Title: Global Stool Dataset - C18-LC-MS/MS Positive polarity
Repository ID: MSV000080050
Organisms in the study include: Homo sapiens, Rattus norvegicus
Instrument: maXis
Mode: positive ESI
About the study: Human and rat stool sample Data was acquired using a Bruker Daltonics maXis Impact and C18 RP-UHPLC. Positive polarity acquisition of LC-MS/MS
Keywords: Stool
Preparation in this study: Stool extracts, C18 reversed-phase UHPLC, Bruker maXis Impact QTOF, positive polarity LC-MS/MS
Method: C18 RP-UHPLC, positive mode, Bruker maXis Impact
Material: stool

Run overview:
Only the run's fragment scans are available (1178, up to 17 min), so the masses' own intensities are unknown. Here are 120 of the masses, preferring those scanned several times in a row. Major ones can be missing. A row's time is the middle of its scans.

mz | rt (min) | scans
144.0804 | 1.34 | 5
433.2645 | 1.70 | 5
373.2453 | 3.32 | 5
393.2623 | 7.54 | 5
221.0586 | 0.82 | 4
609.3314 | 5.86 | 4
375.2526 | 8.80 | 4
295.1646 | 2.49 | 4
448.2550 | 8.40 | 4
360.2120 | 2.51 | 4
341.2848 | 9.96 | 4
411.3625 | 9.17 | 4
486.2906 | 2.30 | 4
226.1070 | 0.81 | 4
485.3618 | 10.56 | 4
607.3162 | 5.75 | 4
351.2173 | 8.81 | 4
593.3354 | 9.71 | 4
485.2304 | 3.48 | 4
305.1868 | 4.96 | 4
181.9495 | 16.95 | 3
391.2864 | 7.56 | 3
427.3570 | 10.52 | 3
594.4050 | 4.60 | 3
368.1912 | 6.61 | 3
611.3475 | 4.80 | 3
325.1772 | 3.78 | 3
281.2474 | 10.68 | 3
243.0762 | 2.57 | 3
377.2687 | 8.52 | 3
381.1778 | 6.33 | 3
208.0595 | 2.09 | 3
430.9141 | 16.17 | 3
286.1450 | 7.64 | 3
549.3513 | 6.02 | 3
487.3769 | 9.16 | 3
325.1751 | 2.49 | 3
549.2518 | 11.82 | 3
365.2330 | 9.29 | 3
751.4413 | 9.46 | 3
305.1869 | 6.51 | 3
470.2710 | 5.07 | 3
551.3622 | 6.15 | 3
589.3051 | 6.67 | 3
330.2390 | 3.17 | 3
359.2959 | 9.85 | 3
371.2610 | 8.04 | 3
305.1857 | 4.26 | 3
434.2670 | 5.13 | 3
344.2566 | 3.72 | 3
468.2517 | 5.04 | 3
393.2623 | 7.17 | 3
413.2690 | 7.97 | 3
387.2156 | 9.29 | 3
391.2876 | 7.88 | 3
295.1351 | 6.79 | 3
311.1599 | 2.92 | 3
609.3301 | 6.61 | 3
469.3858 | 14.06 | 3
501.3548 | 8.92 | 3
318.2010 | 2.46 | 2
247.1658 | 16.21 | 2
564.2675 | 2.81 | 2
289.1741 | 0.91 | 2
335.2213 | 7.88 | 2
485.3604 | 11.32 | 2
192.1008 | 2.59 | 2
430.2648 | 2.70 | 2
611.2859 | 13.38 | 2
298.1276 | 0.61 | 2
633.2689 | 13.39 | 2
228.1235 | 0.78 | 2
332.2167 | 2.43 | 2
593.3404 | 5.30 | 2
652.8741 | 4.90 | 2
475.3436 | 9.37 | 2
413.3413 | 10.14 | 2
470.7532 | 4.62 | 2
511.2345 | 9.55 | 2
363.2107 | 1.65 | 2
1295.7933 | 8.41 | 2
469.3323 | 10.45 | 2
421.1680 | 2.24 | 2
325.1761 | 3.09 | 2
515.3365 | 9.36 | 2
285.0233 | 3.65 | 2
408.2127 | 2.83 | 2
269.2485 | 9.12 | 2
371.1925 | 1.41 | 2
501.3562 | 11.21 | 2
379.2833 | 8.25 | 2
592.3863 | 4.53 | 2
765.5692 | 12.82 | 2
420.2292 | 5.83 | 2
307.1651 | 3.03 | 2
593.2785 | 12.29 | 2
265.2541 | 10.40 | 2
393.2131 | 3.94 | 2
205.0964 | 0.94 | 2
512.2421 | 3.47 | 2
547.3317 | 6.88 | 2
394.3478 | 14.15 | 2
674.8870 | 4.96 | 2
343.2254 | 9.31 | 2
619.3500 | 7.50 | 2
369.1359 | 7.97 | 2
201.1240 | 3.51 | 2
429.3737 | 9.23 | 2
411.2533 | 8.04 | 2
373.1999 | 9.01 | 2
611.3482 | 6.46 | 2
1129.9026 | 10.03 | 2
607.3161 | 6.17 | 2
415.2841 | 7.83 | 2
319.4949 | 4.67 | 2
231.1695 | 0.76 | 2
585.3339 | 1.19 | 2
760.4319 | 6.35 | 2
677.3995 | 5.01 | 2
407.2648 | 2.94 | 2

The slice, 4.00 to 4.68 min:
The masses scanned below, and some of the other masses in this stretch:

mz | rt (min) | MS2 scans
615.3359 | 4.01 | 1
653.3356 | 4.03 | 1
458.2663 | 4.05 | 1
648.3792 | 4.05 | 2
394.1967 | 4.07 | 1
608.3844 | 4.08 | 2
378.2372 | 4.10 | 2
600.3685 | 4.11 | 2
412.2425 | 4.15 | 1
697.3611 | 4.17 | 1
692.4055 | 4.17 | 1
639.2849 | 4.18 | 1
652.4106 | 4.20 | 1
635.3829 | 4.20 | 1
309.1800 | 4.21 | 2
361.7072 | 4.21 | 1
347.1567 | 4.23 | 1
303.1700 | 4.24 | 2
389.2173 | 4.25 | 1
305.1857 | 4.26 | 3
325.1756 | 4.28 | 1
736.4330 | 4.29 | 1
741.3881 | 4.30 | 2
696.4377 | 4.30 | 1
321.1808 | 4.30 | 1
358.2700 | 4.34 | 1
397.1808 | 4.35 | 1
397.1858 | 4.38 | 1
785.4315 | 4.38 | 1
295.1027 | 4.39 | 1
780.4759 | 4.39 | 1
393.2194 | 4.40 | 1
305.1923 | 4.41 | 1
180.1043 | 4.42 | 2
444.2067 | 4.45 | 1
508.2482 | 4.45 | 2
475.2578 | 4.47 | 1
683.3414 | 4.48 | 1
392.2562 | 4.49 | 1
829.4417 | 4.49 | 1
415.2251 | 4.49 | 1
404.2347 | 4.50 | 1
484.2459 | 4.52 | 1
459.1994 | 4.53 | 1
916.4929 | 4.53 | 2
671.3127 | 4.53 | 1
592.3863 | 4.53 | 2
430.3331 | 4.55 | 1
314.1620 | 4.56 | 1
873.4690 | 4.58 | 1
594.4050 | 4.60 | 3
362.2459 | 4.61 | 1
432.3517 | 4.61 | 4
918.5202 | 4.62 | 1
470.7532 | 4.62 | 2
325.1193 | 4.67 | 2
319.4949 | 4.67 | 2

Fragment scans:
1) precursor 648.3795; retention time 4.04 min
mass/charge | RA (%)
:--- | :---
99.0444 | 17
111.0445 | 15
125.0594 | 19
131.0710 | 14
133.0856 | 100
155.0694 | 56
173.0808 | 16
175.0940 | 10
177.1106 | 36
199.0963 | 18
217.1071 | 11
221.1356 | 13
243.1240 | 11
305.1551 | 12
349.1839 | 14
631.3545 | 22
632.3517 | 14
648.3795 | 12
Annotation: C28H58NO15+; most likely C28H54O15 as [M+NH4]+. No structure assigned.
Peak assignments: 648.3795 = C28H58NO15+ (precursor) | 632.3517 = C27H54NO15+ | 631.3545 = C28H55O15+ | 305.1551 = C21H21O2+ | 243.1240 = C12H19O5+ | 217.1071 = C10H17O5+ | 199.0963 = C10H15O4+ | 177.1106 = C8H17O4+ | 173.0808 = C8H13O4+ | 155.0694 = C8H11O3+ | 133.0856 = C6H13O3+ | 131.0710 = C6H11O3+ | 125.0594 = C7H9O2+ | 111.0445 = C6H7O2+ | 99.0444 = C5H7O2+

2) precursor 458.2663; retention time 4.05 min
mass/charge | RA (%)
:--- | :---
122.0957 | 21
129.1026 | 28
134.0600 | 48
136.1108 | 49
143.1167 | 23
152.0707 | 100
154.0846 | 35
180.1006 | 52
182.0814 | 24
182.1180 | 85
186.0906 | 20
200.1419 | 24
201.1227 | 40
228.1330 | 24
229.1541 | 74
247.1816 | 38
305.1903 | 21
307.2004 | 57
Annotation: Candidate ion formulas, none certain: C25H36N3O5+ 0.18.

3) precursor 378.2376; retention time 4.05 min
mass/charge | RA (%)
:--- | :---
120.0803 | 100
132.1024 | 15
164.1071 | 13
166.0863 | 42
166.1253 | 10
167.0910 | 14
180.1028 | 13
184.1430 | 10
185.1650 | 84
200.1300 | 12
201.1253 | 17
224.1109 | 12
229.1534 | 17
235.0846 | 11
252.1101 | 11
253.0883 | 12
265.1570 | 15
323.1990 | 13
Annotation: C20H32N3O4+; most likely C20H31N3O4 as [M+H]+. No structure assigned. This scan alone may not settle the call.
Chance of each structure for C20H31N3O4 [M+H]+: Val-Phe-Ile, CCC(C)C(NC(=O)C(Cc1ccccc1)NC(=O)C(N)C(C)C)C(=O)O: 0.07 | Phe-Val-Ile, CCC(C)C(NC(=O)C(NC(=O)C(N)Cc1ccccc1)C(C)C)C(=O)O: 0.03 | Val-Phe-Leu, CC(C)CC(NC(=O)C(Cc1ccccc1)NC(=O)C(N)C(C)C)C(=O)O: 0.03 | none of these: 0.87
Peak assignments: 229.1534 = C11H21N2O3+ | 200.1300 = C10H18NO3+ | 185.1650 = C10H21N2O+ | 184.1430 = C9H18N3O+ | 180.1028 = C10H14NO2+ | 166.0863 = C9H12NO2+ | 164.1071 = C10H14NO+ | 132.1024 = C6H14NO2+ | 120.0803 = C8H10N+

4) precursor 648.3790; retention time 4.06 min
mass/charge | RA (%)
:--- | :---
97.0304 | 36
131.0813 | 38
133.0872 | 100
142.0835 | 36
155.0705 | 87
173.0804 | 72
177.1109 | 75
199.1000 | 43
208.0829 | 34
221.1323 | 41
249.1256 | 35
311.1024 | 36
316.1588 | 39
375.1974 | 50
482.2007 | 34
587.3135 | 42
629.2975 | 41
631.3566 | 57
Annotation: Ion formula probably C28H58NO15+. This scan alone may not settle the call.
Peak assignments: 631.3566 = C28H55O15+ | 316.1588 = C11H26NO9+ | 249.1256 = C18H17O+ | 221.1323 = C17H17+ | 208.0829 = C7H14NO6+ | 177.1109 = C8H17O4+ | 173.0804 = C8H13O4+ | 155.0705 = C8H11O3+ | 133.0872 = C6H13O3+

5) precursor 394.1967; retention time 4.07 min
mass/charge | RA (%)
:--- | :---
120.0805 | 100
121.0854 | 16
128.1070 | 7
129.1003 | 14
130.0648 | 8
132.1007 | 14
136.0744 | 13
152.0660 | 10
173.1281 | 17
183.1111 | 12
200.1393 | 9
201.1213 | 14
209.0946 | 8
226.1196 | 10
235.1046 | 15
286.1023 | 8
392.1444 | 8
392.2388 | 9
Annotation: Ion formula probably C19H28N3O6+.
Chance of each structure for C19H27N3O6 [M+H]+: Phe-Asp-Ile, CCC(C)C(NC(=O)C(CC(=O)O)NC(=O)C(N)Cc1ccccc1)C(=O)O: 0.21 | Phe-Asp-Leu, CC(C)CC(NC(=O)C(CC(=O)O)NC(=O)C(N)Cc1ccccc1)C(=O)O: 0.04 | none of these: 0.75
Peak assignments: 286.1023 = C11H16N3O6+ | 226.1196 = C10H16N3O3+ | 201.1213 = C9H17N2O3+ | 200.1393 = C9H18N3O2+ | 183.1111 = C9H15N2O2+ | 173.1281 = C8H17N2O2+ | 152.0660 = C3H10N3O4+ | 136.0744 = C8H10NO+ | 132.1007 = C6H14NO2+ | 130.0648 = C9H8N+ | 128.1070 = C7H14NO+ | 120.0805 = C8H10N+

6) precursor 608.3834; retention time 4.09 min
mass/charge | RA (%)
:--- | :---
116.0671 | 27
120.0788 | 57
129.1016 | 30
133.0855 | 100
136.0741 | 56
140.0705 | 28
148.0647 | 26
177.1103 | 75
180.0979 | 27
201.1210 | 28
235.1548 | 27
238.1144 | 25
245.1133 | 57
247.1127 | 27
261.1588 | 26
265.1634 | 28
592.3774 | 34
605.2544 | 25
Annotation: The ion is C26H58NO14+. This scan alone may not settle the call.
Peak assignments: 265.1634 = C12H25O6+ | 247.1127 = C18H15O+ | 235.1548 = C11H23O5+ | 177.1103 = C8H17O4+ | 133.0855 = C6H13O3+

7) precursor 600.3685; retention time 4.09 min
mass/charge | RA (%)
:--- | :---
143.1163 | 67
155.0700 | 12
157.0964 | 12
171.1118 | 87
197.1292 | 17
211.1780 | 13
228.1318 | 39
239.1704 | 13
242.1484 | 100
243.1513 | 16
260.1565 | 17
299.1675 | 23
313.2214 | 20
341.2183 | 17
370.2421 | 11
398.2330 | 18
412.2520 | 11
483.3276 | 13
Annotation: C27H50N7O8+; most likely C27H49N7O8 as [M+H]+. No structure assigned.
Peak assignments: 483.3276 = C23H43N6O5+ | 239.1704 = C8H23N4O4+ | 228.1318 = C5H18N5O5+ | 197.1292 = C10H17N2O2+ | 171.1118 = C8H15N2O2+ | 157.0964 = C7H13N2O2+ | 155.0700 = C8H11O3+

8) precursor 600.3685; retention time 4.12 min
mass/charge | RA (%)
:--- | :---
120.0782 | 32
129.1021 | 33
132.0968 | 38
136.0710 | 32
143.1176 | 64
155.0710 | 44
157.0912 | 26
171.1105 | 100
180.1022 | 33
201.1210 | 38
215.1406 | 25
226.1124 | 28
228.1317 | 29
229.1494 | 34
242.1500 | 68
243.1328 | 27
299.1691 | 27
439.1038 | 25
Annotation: C27H50N7O8+; most likely C27H49N7O8 as [M+H]+. No structure assigned. This scan alone may not settle the call.
Peak assignments: 242.1500 = C11H20N3O3+ | 228.1317 = C5H18N5O5+ | 226.1124 = C5H16N5O5+ | 215.1406 = C10H19N2O3+ | 180.1022 = C10H14NO2+ | 155.0710 = C8H11O3+ | 143.1176 = C7H15N2O+ | 136.0710 = C3H10N3O3+ | 129.1021 = C6H13N2O+

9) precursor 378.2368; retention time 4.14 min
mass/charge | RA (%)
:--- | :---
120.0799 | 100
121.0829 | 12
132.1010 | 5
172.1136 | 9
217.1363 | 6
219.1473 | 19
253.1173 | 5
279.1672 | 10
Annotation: C20H32N3O4+; most likely C20H31N3O4 as [M+H]+. No structure assigned.
Chance of each structure for C20H31N3O4 [M+H]+: Phe-Val-Ile, CCC(C)C(NC(=O)C(NC(=O)C(N)Cc1ccccc1)C(C)C)C(=O)O: 0.05 | Phe-Leu-Val, CC(C)CC(NC(=O)C(N)Cc1ccccc1)C(=O)NC(C(=O)O)C(C)C: 0.05 | Phe-Ile-Val, CCC(C)C(NC(=O)C(N)Cc1ccccc1)C(=O)NC(C(=O)O)C(C)C: 0.04 | none of these: 0.86
Peak assignments: 253.1173 = C12H17N2O4+ | 172.1136 = C12H14N+ | 132.1010 = C6H14NO2+ | 120.0799 = C8H10N+

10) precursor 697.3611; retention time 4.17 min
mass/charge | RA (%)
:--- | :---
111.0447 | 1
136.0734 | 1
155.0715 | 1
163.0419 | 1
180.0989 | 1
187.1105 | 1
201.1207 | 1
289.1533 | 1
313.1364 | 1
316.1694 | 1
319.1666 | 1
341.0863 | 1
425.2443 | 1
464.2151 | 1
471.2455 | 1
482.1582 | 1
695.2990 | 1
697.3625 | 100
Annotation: C30H58NaO16+; most likely C30H58O16 as [M+Na]+. No structure assigned. This ion alone may not settle the call.
Peak assignments: 697.3625 = C30H58NaO16+ (precursor) | 471.2455 = C20H39O12+ | 155.0715 = C8H11O3+ | 111.0447 = C6H7O2+

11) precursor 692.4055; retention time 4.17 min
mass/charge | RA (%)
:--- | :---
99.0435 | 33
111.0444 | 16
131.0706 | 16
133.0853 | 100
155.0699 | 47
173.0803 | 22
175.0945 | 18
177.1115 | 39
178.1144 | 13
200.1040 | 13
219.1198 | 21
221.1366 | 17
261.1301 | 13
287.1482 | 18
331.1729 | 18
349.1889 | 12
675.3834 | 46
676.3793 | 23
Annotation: Appears at about the same time as scan 10, and together they fit one molecule, C30H58O16, as [M+Na]+ there and [M+NH4]+ here. So this ion is probably C30H62NO16+.
Peak assignments: 676.3793 = C29H58NO16+ | 675.3834 = C30H59O16+ | 287.1482 = C14H23O6+ | 261.1301 = C19H17O+ | 221.1366 = C10H21O5+ | 177.1115 = C8H17O4+ | 173.0803 = C8H13O4+ | 155.0699 = C8H11O3+ | 133.0853 = C6H13O3+ | 131.0706 = C6H11O3+ | 111.0444 = C6H7O2+ | 99.0435 = C5H7O2+

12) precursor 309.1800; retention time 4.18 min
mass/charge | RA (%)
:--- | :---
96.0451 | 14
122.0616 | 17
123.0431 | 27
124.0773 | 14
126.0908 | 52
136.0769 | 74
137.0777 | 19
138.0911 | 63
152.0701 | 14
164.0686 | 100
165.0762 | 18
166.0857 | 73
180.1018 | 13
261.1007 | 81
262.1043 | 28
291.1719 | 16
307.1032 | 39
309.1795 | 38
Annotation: Ion formula probably C16H25N2O4+. This scan alone may not settle the call.
Peak assignments: 309.1795 = C16H25N2O4+ (precursor) | 291.1719 = C16H23N2O3+ | 180.1018 = C10H14NO2+ | 166.0857 = C9H12NO2+ | 152.0701 = C8H10NO2+ | 138.0911 = C8H12NO+ | 136.0769 = C8H10NO+ | 126.0908 = C7H12NO+ | 124.0773 = C7H10NO+ | 123.0431 = C7H7O2+ | 122.0616 = C7H8NO+ | 96.0451 = C5H6NO+

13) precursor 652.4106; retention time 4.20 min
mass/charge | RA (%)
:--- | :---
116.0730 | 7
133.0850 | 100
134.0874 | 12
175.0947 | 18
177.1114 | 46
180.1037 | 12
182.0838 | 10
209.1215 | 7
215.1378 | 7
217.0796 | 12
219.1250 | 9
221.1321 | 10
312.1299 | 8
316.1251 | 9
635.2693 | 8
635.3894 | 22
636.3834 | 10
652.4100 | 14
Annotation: Likely HO-PEG14-OH, OCCOCCOCCOCCOCCOCCOCCOCCOCCOCCOCCOCCOCCOCCO (C28H58O15, [M+NH4]+). Class: Organooxygen compounds.
Chance of each structure for C28H58O15 [M+NH4]+: HO-PEG14-OH, OCCOCCOCCOCCOCCOCCOCCOCCOCCOCCOCCOCCOCCOCCO: 0.83 | none of these: 0.17
Peak assignments: 652.4100 = C28H62NO15+ (precursor) | 636.3834 = C27H58NO15+ | 635.3894 = C28H59O15+ | 316.1251 = C10H22NO10+ | 312.1299 = C11H22NO9+ | 221.1321 = C17H17+ | 180.1037 = C10H14NO2+ | 177.1114 = C8H17O4+ | 175.0947 = C8H15O4+ | 133.0850 = C6H13O3+

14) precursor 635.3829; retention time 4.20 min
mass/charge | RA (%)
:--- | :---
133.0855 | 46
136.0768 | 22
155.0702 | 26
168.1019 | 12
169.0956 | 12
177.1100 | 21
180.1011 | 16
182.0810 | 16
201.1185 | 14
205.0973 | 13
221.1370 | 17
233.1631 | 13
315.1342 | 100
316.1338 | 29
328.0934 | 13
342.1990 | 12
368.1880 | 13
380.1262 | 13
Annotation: Comes out with scan 13, and the two masses fit one molecule, C28H58O15, as [M+NH4]+ there and [M+H]+ here. That would make the ion C28H59O15+.

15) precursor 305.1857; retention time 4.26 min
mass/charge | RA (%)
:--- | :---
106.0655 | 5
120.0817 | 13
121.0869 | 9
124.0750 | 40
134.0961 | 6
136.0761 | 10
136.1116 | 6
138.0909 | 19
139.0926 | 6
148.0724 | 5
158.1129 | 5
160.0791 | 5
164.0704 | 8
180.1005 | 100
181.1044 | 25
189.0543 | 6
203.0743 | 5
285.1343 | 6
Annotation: Ion formula probably C17H25N2O3+. This scan alone may not settle the call.
Peak assignments: 189.0543 = C11H9O3+ | 180.1005 = C10H14NO2+ | 164.0704 = C9H10NO2+ | 138.0909 = C8H12NO+ | 136.1116 = C9H14N+ | 136.0761 = C8H10NO+ | 134.0961 = C9H12N+ | 124.0750 = C7H10NO+ | 121.0869 = C5H13O3+ | 120.0817 = C8H10N+ | 106.0655 = C7H8N+

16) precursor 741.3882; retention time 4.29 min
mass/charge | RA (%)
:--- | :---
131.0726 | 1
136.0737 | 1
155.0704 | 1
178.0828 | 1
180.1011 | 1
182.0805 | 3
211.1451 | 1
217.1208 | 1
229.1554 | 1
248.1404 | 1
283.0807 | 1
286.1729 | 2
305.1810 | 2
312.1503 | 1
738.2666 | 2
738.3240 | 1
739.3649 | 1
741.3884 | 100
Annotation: Ion formula probably C36H53N8O9+. This scan alone may not settle the call.
Chance of each structure for C36H52N8O9 [M+H]+: CCC(C)C(NC(=O)C1CCCN1C(=O)CNC(=O)C1CCCN1C(=O)C(N)Cc1ccccc1)C(=O)N1CCCC1C(=O)NC(CC(N)=O)C(=O)O: 0.36 | none of these: 0.64
Peak assignments: 741.3884 = C36H53N8O9+ (precursor) | 286.1729 = C8H24N5O6+ | 248.1404 = C13H18N3O2+ | 229.1554 = C11H21N2O3+ | 211.1451 = C11H19N2O2+ | 155.0704 = C8H11O3+

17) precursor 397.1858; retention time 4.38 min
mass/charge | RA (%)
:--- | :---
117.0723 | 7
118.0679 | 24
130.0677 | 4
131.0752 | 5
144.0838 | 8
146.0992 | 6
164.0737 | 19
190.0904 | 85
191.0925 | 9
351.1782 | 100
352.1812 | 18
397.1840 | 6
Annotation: Candidate ion formulas, none certain: C16H33N2O5S2+ 0.14. Mass differences fit CH2O2 to 351.1782.

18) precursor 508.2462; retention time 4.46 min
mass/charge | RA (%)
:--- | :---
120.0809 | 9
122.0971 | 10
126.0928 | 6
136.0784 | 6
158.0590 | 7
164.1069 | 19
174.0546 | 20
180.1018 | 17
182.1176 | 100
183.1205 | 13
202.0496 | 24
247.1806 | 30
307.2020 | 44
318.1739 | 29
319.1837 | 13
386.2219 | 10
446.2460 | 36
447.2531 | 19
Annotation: Low-mass fragments fit 126.0928 C7H12NO+, 122.0971 C8H12N+.

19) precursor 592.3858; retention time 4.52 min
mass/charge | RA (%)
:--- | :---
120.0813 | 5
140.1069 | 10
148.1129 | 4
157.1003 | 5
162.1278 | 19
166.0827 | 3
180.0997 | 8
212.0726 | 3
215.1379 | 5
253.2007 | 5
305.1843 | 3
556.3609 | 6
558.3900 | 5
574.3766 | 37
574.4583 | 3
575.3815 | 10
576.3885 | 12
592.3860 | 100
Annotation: Ion formula probably C33H54NO8+.
Peak assignments: 592.3860 = C33H54NO8+ (precursor) | 574.3766 = C33H52NO7+ | 556.3609 = C33H50NO6+ | 212.0726 = C13H10NO2+ | 162.1278 = C11H16N+ | 157.1003 = C12H13+ | 148.1129 = C10H14N+ | 140.1069 = C8H14NO+ | 120.0813 = C8H10N+

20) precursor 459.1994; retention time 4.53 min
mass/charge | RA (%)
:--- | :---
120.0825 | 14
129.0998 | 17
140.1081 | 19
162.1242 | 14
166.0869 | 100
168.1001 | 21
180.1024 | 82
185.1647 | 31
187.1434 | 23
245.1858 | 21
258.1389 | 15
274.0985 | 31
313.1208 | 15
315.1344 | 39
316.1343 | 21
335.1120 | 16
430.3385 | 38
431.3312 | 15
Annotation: No confident match or formula.

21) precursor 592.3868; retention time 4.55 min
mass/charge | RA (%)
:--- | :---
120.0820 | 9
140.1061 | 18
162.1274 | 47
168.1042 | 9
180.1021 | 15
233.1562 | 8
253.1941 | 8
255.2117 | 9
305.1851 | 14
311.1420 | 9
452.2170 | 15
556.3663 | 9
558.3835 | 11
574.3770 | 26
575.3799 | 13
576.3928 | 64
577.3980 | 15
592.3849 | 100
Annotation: Candidate ion formulas, none certain: C33H54NO8+ 0.81. Assuming C33H54NO8+: fragments: 574.3770 C33H52NO7+, 556.3663 C33H50NO6+, 311.1420 C23H19O+, 255.2117 C19H27+, 253.1941 C19H25+, 233.1562 C15H21O2+, 180.1021 C10H14NO2+, 162.1274 C11H16N+, 140.1061 C8H14NO+, 120.0820 C8H10N+. Mass differences fit H2O to 574.3770, 2 H2O to 556.3663.

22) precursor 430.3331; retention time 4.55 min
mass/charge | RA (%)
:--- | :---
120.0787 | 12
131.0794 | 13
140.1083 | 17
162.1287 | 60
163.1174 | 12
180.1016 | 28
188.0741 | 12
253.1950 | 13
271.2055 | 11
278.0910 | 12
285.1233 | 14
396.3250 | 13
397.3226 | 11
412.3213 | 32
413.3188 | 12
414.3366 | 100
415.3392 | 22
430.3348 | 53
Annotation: Ion formula probably C27H44NO3+.

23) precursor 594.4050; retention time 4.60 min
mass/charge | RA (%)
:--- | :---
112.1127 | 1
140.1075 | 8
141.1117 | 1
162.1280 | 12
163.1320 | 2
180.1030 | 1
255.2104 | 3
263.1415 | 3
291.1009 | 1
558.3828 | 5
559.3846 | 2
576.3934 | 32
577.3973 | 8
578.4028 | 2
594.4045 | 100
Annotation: C33H56NO8+; most likely C33H55NO8 as [M+H]+. No structure assigned. Class: Steroids and steroid derivatives.
Peak assignments: 594.4045 = C33H56NO8+ (precursor) | 576.3934 = C33H54NO7+ | 558.3828 = C33H52NO6+ | 291.1009 = C19H15O3+ | 263.1415 = C19H19O+ | 255.2104 = C19H27+ | 180.1030 = C10H14NO2+ | 162.1280 = C11H16N+ | 140.1075 = C8H14NO+ | 112.1127 = C7H14N+

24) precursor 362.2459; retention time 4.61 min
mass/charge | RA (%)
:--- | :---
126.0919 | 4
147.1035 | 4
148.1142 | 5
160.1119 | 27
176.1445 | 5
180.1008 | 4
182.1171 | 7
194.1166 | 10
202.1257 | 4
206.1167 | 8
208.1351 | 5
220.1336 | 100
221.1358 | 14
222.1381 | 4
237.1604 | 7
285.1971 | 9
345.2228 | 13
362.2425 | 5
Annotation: Candidate ion formulas, none certain: C20H32N3O3+ 0.84. If right, neutral C20H31N3O3, [M+H]+. Assuming C20H32N3O3+: assigned product ions: 285.1971 C18H25N2O+, 237.1604 C13H21N2O2+, 220.1336 C13H18NO2+, 208.1351 C12H18NO2+, 206.1167 C12H16NO2+, 194.1166 C11H16NO2+, 182.1171 C10H16NO2+, 180.1008 C10H14NO2+, 176.1445 C12H18N+, 160.1119 C11H14N+, 126.0919 C7H12NO+.

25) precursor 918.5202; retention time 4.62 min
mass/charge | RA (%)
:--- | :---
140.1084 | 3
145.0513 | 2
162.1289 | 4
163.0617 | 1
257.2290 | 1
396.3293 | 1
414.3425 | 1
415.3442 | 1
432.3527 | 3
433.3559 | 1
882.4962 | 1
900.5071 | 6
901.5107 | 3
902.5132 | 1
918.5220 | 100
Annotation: Mass differences fit H2O to 900.5071, 2 H2O to 882.4962. Low-mass fragments fit 140.1084 C8H14NO+.

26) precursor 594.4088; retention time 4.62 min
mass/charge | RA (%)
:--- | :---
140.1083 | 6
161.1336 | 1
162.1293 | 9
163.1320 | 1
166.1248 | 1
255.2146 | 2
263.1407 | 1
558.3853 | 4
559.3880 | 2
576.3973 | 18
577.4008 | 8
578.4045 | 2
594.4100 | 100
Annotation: Mass differences fit H2O to 576.3973, 2 H2O to 558.3853.

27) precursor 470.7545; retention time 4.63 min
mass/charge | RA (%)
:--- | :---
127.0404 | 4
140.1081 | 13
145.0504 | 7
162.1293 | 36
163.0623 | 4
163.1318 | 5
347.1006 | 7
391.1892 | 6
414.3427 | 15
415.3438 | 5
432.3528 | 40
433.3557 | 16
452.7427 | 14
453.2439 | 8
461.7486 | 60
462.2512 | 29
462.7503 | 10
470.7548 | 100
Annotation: Mass differences fit H2O to 452.7427.

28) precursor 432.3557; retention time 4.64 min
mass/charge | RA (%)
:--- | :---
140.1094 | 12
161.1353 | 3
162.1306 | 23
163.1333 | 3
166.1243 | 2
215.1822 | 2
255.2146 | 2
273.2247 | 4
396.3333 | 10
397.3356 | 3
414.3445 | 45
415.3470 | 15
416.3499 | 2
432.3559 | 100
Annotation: Mass differences fit H2O to 414.3445, 2 H2O to 396.3333.

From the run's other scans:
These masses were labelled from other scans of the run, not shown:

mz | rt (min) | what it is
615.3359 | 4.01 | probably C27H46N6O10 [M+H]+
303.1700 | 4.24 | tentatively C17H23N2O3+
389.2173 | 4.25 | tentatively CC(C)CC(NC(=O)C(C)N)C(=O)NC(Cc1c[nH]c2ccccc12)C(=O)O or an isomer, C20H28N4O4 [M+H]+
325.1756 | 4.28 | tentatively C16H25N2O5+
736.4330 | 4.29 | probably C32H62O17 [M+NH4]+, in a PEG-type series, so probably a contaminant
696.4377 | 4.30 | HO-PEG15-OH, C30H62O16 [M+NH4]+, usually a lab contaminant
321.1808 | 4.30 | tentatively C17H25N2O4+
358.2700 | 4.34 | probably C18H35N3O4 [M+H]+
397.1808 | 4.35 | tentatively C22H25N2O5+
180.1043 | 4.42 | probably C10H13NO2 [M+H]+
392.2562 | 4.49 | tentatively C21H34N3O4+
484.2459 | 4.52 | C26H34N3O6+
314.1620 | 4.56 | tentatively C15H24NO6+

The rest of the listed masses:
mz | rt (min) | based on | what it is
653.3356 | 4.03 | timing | probably [M+Na]+ of the molecule that gives 648.3792 (C28H54O15), in a PEG-type series, so probably a contaminant
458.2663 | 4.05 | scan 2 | unknown
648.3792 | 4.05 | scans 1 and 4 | probably C28H54O15 [M+NH4]+, in a PEG-type series, so probably a contaminant
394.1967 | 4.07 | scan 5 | tentatively C19H28N3O6+
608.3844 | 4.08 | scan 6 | probably C26H58NO14+, in a PEG-type series, so probably a contaminant
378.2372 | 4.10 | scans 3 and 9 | probably C20H31N3O4 [M+H]+
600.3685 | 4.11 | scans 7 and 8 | probably C27H49N7O8 [M+H]+
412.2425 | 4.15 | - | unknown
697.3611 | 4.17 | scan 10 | probably C30H58O16 [M+Na]+, in a PEG-type series, so probably a contaminant
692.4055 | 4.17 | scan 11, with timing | probably [M+NH4]+ of the molecule that gives 697.3611 (C30H58O16), in a PEG-type series, so probably a contaminant
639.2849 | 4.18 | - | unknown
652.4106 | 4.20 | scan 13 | likely HO-PEG14-OH, C28H58O15 [M+NH4]+, usually a lab contaminant
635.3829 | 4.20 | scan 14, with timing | probably [M+H]+ of the molecule that gives 652.4106 (likely HO-PEG14-OH), usually a lab contaminant
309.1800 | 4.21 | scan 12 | tentatively C16H25N2O4+
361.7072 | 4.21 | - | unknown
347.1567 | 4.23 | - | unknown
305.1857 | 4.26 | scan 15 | tentatively C17H25N2O3+
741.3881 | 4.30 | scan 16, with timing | tentatively C36H53N8O9+, though it may just be [M+Na]+ of the molecule that gives 736.4330 (C32H62O17)
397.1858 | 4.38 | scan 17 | unknown
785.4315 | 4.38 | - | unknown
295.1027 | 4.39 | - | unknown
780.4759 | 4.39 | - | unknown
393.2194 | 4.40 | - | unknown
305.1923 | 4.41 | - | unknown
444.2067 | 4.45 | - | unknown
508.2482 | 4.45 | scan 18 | unknown
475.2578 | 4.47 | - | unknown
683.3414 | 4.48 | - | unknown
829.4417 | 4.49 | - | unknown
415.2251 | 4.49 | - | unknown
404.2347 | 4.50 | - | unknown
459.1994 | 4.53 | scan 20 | unknown
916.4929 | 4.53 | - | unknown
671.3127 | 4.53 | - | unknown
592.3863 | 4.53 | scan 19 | tentatively C33H54NO8+
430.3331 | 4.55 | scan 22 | tentatively C27H44NO3+
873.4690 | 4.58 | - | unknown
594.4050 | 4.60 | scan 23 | probably C33H55NO8 [M+H]+
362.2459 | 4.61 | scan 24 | unknown
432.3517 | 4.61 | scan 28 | unknown
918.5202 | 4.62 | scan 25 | unknown
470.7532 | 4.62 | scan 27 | unknown
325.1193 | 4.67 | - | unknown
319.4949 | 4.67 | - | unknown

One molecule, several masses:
- At 4.05 min, 2 masses probably come from one molecule, C28H54O15, in a PEG-type series, so probably a contaminant: 648.3792 [M+NH4]+ and 653.3356 [M+Na]+.
- At 4.17 min, 2 masses probably come from one molecule, C30H58O16, in a PEG-type series, so probably a contaminant: 697.3611 [M+Na]+ and 692.4055 [M+NH4]+.
- At 4.20 min, 2 masses probably come from one molecule, likely HO-PEG14-OH (C28H58O15), usually a lab contaminant: 652.4106 [M+NH4]+ and 635.3829 [M+H]+.